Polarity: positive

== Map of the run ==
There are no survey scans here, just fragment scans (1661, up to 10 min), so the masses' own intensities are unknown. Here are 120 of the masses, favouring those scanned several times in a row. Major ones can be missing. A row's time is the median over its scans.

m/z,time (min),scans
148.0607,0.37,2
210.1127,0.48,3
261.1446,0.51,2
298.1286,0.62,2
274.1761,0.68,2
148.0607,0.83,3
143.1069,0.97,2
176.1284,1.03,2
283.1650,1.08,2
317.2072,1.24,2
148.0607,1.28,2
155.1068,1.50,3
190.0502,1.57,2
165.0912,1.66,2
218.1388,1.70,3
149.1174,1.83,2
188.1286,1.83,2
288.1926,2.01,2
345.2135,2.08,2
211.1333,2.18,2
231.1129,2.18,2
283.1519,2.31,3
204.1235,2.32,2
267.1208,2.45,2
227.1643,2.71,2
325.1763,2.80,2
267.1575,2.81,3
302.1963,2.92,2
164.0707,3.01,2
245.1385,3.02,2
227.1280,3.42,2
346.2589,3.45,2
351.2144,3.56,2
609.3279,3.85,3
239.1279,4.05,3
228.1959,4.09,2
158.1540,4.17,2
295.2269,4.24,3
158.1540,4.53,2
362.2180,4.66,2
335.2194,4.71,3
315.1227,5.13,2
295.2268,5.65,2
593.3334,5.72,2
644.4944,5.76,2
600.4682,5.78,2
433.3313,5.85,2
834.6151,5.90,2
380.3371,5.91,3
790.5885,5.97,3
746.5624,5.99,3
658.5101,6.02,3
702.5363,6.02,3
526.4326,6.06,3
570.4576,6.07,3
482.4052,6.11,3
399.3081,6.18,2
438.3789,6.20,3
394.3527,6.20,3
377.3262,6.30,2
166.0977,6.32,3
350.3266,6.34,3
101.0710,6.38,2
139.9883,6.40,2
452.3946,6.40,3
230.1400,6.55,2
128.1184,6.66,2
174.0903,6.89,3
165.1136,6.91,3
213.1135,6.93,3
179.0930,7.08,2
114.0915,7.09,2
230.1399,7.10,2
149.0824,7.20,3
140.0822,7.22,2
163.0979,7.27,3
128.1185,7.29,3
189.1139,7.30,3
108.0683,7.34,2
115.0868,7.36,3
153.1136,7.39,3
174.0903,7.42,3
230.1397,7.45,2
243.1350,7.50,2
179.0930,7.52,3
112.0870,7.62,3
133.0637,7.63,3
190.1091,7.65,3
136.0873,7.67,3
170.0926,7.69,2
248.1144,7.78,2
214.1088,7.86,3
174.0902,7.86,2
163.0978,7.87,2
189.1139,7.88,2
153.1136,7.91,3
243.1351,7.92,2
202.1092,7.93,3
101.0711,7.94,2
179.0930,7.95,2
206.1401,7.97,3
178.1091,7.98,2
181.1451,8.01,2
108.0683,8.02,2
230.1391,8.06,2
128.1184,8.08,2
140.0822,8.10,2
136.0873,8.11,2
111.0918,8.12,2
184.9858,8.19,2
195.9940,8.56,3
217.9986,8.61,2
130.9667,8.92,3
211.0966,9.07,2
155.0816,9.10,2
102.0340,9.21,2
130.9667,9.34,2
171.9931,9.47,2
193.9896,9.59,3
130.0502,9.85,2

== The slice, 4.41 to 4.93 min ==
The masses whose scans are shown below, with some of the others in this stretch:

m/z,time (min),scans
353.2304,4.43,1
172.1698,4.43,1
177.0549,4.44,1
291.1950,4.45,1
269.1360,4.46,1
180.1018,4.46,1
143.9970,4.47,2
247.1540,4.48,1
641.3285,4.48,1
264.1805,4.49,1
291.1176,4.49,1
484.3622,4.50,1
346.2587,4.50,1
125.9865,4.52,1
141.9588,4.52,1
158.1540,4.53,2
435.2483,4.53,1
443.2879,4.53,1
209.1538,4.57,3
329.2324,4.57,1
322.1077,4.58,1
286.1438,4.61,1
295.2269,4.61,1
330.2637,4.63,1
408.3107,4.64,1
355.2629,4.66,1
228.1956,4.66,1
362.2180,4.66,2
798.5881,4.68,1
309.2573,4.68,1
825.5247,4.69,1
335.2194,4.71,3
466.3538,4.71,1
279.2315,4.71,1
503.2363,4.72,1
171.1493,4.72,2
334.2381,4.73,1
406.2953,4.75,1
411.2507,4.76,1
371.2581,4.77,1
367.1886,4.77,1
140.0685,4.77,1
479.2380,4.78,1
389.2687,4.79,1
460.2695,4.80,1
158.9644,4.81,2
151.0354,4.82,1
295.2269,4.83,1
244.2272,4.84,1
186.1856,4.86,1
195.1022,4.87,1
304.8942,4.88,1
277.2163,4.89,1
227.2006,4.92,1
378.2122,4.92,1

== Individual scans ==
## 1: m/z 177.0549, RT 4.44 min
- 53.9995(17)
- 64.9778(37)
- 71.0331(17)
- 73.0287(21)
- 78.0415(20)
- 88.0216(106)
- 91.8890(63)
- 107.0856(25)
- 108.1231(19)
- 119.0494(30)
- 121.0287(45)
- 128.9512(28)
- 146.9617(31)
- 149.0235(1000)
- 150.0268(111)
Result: The ion is C10H9O3+. Possibly formed in the source.
Annotated peaks: 149.0235: C8H5O3+ (loss of C2H4) | 121.0287: C7H5O2+ (loss of C3H4O)

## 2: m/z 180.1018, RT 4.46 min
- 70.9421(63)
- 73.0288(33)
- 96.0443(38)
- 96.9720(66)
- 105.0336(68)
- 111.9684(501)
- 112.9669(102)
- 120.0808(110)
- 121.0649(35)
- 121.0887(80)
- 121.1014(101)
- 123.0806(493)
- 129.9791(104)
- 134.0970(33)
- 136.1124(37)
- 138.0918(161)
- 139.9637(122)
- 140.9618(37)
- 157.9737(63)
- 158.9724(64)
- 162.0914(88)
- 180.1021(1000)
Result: The ion is C10H14NO2+.
Annotated peaks: 180.1021: C10H14NO2+ precursor | 162.0914: C10H12NO+ (loss of H2O) | 138.0918: C8H12NO+ (loss of C2H2O) | 136.1124: C9H14N+ (loss of CO2) | 134.0970: C9H12N+ (loss of CH2O2) | 123.0806: C8H11O+ (loss of C2H3NO) | 121.1014: C9H13+ (loss of CHNO2) | 121.0887: C8H11N+• | 121.0649: C8H9O+ (loss of C2H5NO) | 120.0808: C8H10N+ (loss of C2H4O2) | 105.0336: C7H5O+ (loss of C3H9NO) | 96.0443: C5H6NO+ (loss of C5H8O) | 73.0288: C3H5O2+

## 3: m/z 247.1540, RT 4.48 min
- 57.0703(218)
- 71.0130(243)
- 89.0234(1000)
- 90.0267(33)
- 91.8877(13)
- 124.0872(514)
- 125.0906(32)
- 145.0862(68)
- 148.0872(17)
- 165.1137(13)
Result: Tentatively dibutyl (s)-malate, CCCCOC(=O)CC(O)C(=O)OCCCC (C12H22O5, [M+H]+).
Annotated peaks: 145.0862: C7H13O3+ | 89.0234: C3H5O3+ | 71.0130: C3H3O2+ | 57.0703: C4H9+
Chance of each structure for C12H22O5 [M+H]+: dibutyl (s)-malate, CCCCOC(=O)CC(O)C(=O)OCCCC (67%) | something else (33%)

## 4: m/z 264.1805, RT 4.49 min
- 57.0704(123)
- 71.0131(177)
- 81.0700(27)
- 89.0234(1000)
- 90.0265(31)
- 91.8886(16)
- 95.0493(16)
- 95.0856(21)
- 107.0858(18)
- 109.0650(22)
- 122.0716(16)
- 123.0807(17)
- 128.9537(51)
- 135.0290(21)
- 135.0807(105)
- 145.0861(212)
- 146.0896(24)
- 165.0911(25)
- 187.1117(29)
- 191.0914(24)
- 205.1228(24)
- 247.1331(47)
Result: Comes out with scan 3, and the two masses fit one molecule, C12H22O5, as [M+H]+ there and [M+NH4]+ here. [M+NH4]+ of C12H22O5, probably dibutyl (s)-malate, CCCCOC(=O)CC(O)C(=O)OCCCC.
Annotated peaks: 145.0861: C7H13O3+ | 135.0807: C9H11O+ | 89.0234: C3H5O3+ | 71.0131: C3H3O2+ | 57.0704: C4H9+
Chance of each structure for C12H22O5 [M+NH4]+: dibutyl (s)-malate, CCCCOC(=O)CC(O)C(=O)OCCCC (71%) | something else (29%)

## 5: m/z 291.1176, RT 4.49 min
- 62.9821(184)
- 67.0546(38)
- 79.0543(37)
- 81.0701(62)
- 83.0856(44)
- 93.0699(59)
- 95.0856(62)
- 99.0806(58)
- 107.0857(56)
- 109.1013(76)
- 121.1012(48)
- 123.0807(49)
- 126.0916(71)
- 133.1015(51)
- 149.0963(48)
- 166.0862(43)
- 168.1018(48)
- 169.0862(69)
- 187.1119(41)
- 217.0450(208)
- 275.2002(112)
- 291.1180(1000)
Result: Comes out with scan 4, and together they fit one molecule, C12H22O5, as [M+NH4]+ there and [M+2Na-H]+ here. Going by this scan only: Low-mass fragments fit 149.0963 C10H13O+, 133.1015 C10H13+, 126.0916 C7H12NO+, 123.0807 C8H11O+, 121.1012 C9H13+, 109.1013 C8H13+, 107.0857 C8H11+, 99.0806 C6H11O+, 95.0856 C7H11+, 93.0699 C7H9+, 83.0856 C6H11+, 81.0701 C6H9+, 79.0543 C6H7+, 67.0546 C5H7+.

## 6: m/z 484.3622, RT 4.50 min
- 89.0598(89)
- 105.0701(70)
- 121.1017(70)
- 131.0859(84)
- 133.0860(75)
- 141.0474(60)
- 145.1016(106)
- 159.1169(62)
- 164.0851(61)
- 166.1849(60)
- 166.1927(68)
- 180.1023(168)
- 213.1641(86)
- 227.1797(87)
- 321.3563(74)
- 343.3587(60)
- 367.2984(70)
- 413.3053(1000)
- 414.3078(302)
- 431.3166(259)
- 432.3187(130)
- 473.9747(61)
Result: C27H50NO6+; most likely C27H46O6 as [M+NH4]+. No structure assigned.
Annotated peaks: 431.3166: C27H43O4+ (loss of 2 H2O + NH3) | 413.3053: C27H41O3+ | 227.1797: C17H23+ | 213.1641: C16H21+ | 180.1023: C10H14NO2+ | 159.1169: C12H15+ | 145.1016: C11H13+ | 131.0859: C10H11+ | 121.1017: C9H13+ | 105.0701: C8H9+
Chance of each structure for C27H46O6 [M+NH4]+: CC(CCC(O)C(C)C(=O)O)C1CCC2C3C(O)CC4CC(O)CCC4(C)C3CC(O)C12C (29%) | CC(CCCC(C)(O)C(=O)O)C1CCC2C3C(O)CC4CC(O)CCC4(C)C3CC(O)C12C (9%) | CC(CC(O)CC(C)C1CCC2C3C(O)CC4CC(O)CCC4(C)C3CC(O)C12C)C(=O)O (8%) | CC(CCCC(C)C1CCC2C3C(O)C(O)C4CC(O)CCC4(C)C3CC(O)C12C)C(=O)O (7%) | CC(CCCC(CO)C(=O)O)C1CCC2C3C(O)CC4CC(O)CCC4(C)C3CC(O)C12C (5%) | something else (42%)

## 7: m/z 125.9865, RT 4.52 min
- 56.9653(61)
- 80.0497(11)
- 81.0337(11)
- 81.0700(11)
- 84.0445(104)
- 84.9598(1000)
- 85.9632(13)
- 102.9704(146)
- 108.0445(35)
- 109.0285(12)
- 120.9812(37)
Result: Reads as calcium adduct ion (CaC3H4NO2+).

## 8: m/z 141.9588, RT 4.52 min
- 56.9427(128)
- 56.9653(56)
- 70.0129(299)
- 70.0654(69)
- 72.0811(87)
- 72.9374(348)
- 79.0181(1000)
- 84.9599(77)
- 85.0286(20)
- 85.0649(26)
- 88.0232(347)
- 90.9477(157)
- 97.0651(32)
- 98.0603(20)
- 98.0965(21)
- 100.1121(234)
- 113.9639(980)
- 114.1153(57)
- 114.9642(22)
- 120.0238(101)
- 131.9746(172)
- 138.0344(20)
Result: Reads as iron adduct ion (FeC3H4NO2+).

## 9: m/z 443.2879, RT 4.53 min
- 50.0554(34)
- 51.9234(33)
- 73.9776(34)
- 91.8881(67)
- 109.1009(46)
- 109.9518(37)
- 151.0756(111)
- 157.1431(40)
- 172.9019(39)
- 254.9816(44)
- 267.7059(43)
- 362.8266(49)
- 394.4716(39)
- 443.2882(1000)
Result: Best ion formula, uncertain: C24H40N2NaO4+. This ion alone may not settle the call.

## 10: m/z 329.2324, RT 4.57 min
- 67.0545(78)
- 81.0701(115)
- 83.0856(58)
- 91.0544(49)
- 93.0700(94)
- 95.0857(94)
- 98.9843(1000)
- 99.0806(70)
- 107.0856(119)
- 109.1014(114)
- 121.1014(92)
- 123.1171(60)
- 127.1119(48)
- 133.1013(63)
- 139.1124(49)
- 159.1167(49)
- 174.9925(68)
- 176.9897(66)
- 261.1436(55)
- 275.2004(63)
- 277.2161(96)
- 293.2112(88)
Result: Best ion formula, uncertain: C18H33O5+. Some main peaks are unassigned, so the spectrum may be mixed.

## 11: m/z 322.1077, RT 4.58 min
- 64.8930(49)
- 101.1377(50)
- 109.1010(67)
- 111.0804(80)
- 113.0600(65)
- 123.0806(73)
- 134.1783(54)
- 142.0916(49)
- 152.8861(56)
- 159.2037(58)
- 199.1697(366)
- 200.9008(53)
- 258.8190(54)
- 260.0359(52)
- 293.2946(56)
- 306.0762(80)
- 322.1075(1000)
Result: Low-mass fragments fit 123.0806 C8H11O+, 113.0600 C6H9O2+, 111.0804 C7H11O+, 109.1010 C8H13+.

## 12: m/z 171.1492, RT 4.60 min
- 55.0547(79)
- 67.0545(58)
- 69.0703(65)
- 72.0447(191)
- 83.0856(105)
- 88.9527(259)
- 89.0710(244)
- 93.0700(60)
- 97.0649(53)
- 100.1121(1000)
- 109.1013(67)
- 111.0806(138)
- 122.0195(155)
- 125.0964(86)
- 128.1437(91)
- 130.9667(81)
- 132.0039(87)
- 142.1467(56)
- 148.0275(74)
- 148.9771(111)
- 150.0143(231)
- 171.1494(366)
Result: C9H19N2O+; most likely C9H18N2O as [M+H]+. No structure assigned.
Annotated peaks: 171.1494: C9H19N2O+ precursor | 128.1437: C8H18N+ (loss of HNCO) | 125.0964: C8H13O+ (loss of CH6N2) | 111.0806: C7H11O+ (loss of C2H8N2) | 109.1013: C8H13+ (loss of CH6N2O) | 100.1121: C6H14N+ (loss of C3H5NO) | 97.0649: C6H9O+ (loss of C3H10N2) | 93.0700: C7H9+ | 89.0710: C3H9N2O+ (loss of C6H10) | 83.0856: C6H11+ (loss of C3H8N2O) | 72.0447: C3H6NO+ (loss of C6H13N) | 69.0703: C5H9+ | 67.0545: C5H7+ | 55.0547: C4H7+

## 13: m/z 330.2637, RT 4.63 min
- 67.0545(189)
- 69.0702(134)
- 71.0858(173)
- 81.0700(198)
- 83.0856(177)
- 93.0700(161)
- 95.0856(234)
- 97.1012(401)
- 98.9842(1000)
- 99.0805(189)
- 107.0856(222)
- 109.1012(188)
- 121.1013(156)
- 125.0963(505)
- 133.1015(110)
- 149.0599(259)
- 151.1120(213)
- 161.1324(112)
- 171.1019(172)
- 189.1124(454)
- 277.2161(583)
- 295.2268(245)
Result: C18H36NO4+; most likely C18H32O4 as [M+NH4]+. No structure assigned.
Annotated peaks: 295.2268: C18H31O3+ (loss of H2O + NH3) | 277.2161: C18H29O2+ (loss of 2 H2O + NH3) | 189.1124: C9H17O4+ | 171.1019: C9H15O3+ | 161.1324: C12H17+ | 151.1120: C10H15O+ | 149.0599: C9H9O2+ | 133.1015: C10H13+ | 125.0963: C8H13O+ | 121.1013: C9H13+ | 109.1012: C8H13+ | 107.0856: C8H11+ | 99.0805: C6H11O+ | 97.1012: C7H13+ | 95.0856: C7H11+ | 93.0700: C7H9+ | 83.0856: C6H11+ | 81.0700: C6H9+ | 71.0858: C5H11+ | 69.0702: C5H9+ | 67.0545: C5H7+

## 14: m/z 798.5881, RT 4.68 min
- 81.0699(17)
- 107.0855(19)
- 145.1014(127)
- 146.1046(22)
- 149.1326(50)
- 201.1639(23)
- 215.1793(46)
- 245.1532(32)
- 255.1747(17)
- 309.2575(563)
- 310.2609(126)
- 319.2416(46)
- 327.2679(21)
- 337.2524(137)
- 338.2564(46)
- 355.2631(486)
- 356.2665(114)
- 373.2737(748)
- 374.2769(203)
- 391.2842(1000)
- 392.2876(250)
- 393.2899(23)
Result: Likely 12-Ketolithocholic acid, CC(CCC(=O)O)C1CCC2C3CCC4CC(O)CCC4(C)C3CC(=O)C12C or a close isomer (C24H38O4, [2M+NH4]+). This ion alone may not settle the call.
Annotated peaks: 391.2842: C24H39O4+ | 373.2737: C24H37O3+ | 355.2631: C24H35O2+ | 337.2524: C24H33O+ | 319.2416: C24H31+ | 309.2575: C23H33+ | 215.1793: C16H23+ | 149.1326: C11H17+ | 145.1014: C11H13+

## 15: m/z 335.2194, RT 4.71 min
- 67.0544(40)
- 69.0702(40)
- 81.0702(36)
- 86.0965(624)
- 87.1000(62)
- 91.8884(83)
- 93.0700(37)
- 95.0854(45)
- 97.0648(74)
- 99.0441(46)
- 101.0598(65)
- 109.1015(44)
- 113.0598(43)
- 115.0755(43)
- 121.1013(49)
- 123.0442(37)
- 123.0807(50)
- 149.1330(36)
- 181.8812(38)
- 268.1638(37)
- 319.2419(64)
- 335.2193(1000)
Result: Comes out with scan 13, and the two masses fit one molecule, C18H32O4, as [M+NH4]+ there and [M+Na]+ here. Without that clue: Low-mass fragments fit 149.1330 C11H17+, 123.0807 C8H11O+, 123.0442 C7H7O2+, 121.1013 C9H13+, 115.0755 C6H11O2+, 113.0598 C6H9O2+, 109.1015 C8H13+, 101.0598 C5H9O2+, 99.0441 C5H7O2+, 97.0648 C6H9O+, 95.0854 C7H11+, 93.0700 C7H9+, 86.0965 C5H12N+, 81.0702 C6H9+, 69.0702 C5H9+, 67.0544 C5H7+.

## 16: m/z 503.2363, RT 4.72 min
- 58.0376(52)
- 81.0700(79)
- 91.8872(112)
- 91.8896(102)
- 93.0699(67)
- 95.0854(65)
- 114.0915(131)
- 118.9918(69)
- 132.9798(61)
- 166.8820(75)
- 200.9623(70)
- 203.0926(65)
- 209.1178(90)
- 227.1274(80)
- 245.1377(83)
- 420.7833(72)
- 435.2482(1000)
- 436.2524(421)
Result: Low-mass fragments fit 114.0915 C6H12NO+, 95.0854 C7H11+, 93.0699 C7H9+, 81.0700 C6H9+.

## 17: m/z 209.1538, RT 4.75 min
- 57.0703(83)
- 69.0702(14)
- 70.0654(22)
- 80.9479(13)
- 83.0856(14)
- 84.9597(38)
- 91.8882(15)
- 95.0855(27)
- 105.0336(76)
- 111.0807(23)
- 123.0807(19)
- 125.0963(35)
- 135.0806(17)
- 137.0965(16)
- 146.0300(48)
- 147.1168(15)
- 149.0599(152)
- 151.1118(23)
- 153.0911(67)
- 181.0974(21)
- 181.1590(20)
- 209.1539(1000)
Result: Mass differences fit CO to 181.1590, C4H8 to 153.0911. Low-mass fragments fit 151.1118 C10H15O+, 147.1168 C11H15+, 137.0965 C9H13O+, 135.0806 C9H11O+, 125.0963 C8H13O+, 123.0807 C8H11O+, 111.0807 C7H11O+, 95.0855 C7H11+, 83.0856 C6H11+, 69.0702 C5H9+, 57.0703 C4H9+.

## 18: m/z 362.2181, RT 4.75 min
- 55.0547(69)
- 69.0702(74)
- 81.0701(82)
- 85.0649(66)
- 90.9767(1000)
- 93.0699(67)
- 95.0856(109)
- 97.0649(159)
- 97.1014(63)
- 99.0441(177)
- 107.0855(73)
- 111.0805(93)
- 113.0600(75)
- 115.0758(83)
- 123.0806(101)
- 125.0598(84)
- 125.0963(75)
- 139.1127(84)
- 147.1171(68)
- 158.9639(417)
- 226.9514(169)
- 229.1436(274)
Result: The ion is C17H32NO7+. This scan alone may not settle the call. Some main peaks are unassigned, so the spectrum may be mixed.

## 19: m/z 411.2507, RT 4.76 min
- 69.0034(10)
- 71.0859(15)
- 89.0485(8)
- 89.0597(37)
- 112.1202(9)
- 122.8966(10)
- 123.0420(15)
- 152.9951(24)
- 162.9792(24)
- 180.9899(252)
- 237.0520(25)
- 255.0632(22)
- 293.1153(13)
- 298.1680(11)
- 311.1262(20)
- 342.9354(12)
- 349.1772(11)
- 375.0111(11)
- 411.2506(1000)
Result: C24H36NaO4+; most likely C24H36O4 as [M+Na]+. No structure assigned. This ion alone may not settle the call.
Annotated peaks: 411.2506: C24H36NaO4+ precursor | 311.1262: C17H20NaO4+ | 255.0632: C13H12NaO4+ | 123.0420: C5H8NaO2+ | 71.0859: C5H11+

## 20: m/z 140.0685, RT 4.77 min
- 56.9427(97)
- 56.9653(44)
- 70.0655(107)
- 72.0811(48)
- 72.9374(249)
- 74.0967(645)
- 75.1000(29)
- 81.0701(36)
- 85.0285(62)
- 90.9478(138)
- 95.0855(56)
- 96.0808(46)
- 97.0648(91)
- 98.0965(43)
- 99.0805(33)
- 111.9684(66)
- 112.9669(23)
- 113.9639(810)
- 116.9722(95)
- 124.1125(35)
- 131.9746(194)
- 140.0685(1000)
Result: Low-mass fragments fit 72.0811 C4H10N+, 70.0655 C4H8N+.

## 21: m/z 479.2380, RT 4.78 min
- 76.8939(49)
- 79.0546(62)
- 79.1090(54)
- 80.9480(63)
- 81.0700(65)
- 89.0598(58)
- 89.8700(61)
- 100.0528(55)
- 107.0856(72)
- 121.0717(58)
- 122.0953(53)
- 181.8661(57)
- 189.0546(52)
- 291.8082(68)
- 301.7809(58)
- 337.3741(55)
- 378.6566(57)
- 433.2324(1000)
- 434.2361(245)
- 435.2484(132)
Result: Mass differences fit CO2 to 435.2484, CH2O2 to 433.2324. Low-mass fragments fit 107.0856 C8H11+, 89.0598 C4H9O2+, 81.0700 C6H9+, 79.0546 C6H7+.

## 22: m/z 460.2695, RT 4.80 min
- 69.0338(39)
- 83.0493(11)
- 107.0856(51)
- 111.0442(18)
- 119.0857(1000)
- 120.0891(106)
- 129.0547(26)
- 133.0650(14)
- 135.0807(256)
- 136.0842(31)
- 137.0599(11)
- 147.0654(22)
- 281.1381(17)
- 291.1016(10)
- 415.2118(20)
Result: Best ion formula, uncertain: C26H38NO6+. This scan alone may not settle the call.
Annotated peaks: 135.0807: C9H11O+ | 119.0857: C9H11+ | 107.0856: C8H11+

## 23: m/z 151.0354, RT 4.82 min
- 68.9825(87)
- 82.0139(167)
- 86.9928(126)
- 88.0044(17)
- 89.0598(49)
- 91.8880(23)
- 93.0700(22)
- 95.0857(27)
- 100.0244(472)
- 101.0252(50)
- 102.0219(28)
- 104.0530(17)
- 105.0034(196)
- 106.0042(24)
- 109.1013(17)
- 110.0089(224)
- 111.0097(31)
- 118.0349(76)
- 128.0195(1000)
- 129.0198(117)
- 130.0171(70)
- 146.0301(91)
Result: Reads as magnesium adduct ion (MgC5H7N2O2+).

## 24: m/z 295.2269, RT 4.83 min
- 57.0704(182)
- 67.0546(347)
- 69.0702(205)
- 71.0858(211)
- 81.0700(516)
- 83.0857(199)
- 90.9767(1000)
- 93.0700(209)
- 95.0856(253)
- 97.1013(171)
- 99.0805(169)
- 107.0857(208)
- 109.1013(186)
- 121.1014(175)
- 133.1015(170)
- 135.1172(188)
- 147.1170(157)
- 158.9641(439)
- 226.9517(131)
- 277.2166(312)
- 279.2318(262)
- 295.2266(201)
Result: C18H31O3+; most likely C18H30O3 as [M+H]+. No structure assigned.
Annotated peaks: 295.2266: C18H31O3+ precursor | 277.2166: C18H29O2+ (loss of H2O) | 147.1170: C11H15+ | 135.1172: C10H15+ | 133.1015: C10H13+ | 121.1014: C9H13+ | 109.1013: C8H13+ | 107.0857: C8H11+ | 99.0805: C6H11O+ | 97.1013: C7H13+ | 95.0856: C7H11+ | 93.0700: C7H9+ | 83.0857: C6H11+ | 81.0700: C6H9+ | 71.0858: C5H11+ | 69.0702: C5H9+ | 67.0546: C5H7+ | 57.0704: C4H9+

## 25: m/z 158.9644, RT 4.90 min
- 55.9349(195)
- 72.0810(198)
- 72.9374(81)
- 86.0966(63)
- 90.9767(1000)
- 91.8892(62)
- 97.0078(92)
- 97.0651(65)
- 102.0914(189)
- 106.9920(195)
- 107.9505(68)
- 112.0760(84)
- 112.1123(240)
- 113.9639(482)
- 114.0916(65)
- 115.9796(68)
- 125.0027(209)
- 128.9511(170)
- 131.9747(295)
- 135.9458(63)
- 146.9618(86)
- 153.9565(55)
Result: Likely salt cluster ion. This scan alone may not settle the call.

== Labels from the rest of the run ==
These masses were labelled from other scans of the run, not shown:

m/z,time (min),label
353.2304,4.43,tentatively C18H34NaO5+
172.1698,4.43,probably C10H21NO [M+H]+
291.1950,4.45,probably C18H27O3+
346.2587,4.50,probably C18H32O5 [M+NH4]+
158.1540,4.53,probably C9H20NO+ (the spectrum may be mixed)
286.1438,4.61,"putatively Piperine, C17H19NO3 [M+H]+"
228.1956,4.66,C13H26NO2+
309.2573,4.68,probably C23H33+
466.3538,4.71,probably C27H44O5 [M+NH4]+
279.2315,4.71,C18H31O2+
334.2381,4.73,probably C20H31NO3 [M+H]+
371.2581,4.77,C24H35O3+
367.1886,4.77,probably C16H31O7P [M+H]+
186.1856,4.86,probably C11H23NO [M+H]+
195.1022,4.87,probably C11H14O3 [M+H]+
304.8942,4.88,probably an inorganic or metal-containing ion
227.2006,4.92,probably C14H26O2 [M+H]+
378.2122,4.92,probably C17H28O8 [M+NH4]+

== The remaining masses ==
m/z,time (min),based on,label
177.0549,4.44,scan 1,probably C10H9O3+
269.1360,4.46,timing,"probably [M+Na]+ of the molecule that gives 264.1805 (likely dibutyl (s)-malate), usually a lab contaminant"
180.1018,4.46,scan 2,C10H14NO2+
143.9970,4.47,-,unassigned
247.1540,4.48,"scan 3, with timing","probably [M+H]+ of the molecule that gives 264.1805 (likely dibutyl (s)-malate), usually a lab contaminant"
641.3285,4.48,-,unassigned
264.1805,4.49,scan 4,"likely dibutyl (s)-malate, C12H22O5 [M+NH4]+, usually a lab contaminant"
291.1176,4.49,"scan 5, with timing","probably [M+2Na-H]+ of the molecule that gives 264.1805 (likely dibutyl (s)-malate), usually a lab contaminant"
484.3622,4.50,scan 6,probably C27H46O6 [M+NH4]+
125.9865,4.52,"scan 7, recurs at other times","probably a calcium adduct ion (perhaps background, or a peak's tail)"
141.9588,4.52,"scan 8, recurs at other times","probably an iron adduct ion (perhaps background, or a peak's tail)"
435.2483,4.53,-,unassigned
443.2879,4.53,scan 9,tentatively C24H40N2NaO4+
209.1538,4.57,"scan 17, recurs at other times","unassigned (perhaps background, or a peak's tail)"
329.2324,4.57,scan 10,tentatively C18H33O5+ (the spectrum may be mixed)
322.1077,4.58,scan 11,unassigned
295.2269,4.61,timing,probably [M+H-H2O]+ of the molecule that gives 330.2637 (C18H32O4)
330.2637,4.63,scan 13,probably C18H32O4 [M+NH4]+
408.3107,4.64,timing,probably [M+NH4]+ of the molecule that gives 798.5881 (likely 12-Ketolithocholic acid or an isomer)
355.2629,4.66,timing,probably [M+H-2H2O]+ of the molecule that gives 798.5881 (likely 12-Ketolithocholic acid or an isomer)
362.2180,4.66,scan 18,probably C17H32NO7+ (the spectrum may be mixed)
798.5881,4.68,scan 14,"likely 12-Ketolithocholic acid or an isomer, C24H38O4 [2M+NH4]+"
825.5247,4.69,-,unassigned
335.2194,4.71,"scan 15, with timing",probably [M+Na]+ of the molecule that gives 330.2637 (C18H32O4)
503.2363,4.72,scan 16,unassigned
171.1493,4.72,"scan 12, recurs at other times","probably C9H18N2O [M+H]+ (perhaps background, or a peak's tail)"
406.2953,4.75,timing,probably [M+NH4]+ of the molecule that gives 411.2507 (C24H36O4)
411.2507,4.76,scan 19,probably C24H36O4 [M+Na]+
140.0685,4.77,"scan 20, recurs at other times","unassigned (perhaps background, or a peak's tail)"
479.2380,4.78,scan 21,unassigned
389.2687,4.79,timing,probably [M+H]+ of the molecule that gives 411.2507 (C24H36O4)
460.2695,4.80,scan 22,tentatively C26H38NO6+
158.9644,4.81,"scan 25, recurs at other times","probably a salt cluster ion (perhaps background, or a peak's tail)"
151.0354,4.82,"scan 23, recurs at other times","probably a magnesium adduct ion (perhaps background, or a peak's tail)"
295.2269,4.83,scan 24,probably C18H30O3 [M+H]+
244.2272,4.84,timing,probably [M+NH4]+ of the molecule that gives 227.2006 (C14H26O2)
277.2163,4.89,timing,probably [M+H-H2O]+ of the molecule that gives 295.2269 (C18H30O3)

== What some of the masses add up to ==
- At 4.49 min, 4 masses probably come from one molecule, likely dibutyl (s)-malate (C12H22O5), usually a lab contaminant: 264.1805 [M+NH4]+, 247.1540 [M+H]+, 269.1360 [M+Na]+ and 291.1176 [M+2Na-H]+.
- At 4.63 min, 3 masses probably come from one molecule, C18H32O4: 330.2637 [M+NH4]+, 335.2194 [M+Na]+ and 295.2269 [M+H-H2O]+.
- At 4.68 min, 3 masses probably come from one molecule, likely 12-Ketolithocholic acid or an isomer (C24H38O4): 798.5881 [2M+NH4]+, 408.3107 [M+NH4]+ and 355.2629 [M+H-2H2O]+.
- At 4.76 min, 3 masses probably come from one molecule, C24H36O4: 411.2507 [M+Na]+, 389.2687 [M+H]+ and 406.2953 [M+NH4]+.
- At 4.83 min, 2 masses probably come from one molecule, C18H30O3: 295.2269 [M+H]+ and 277.2163 [M+H-H2O]+.
- At 4.92 min, 2 masses probably come from one molecule, C14H26O2: 227.2006 [M+H]+ and 244.2272 [M+NH4]+.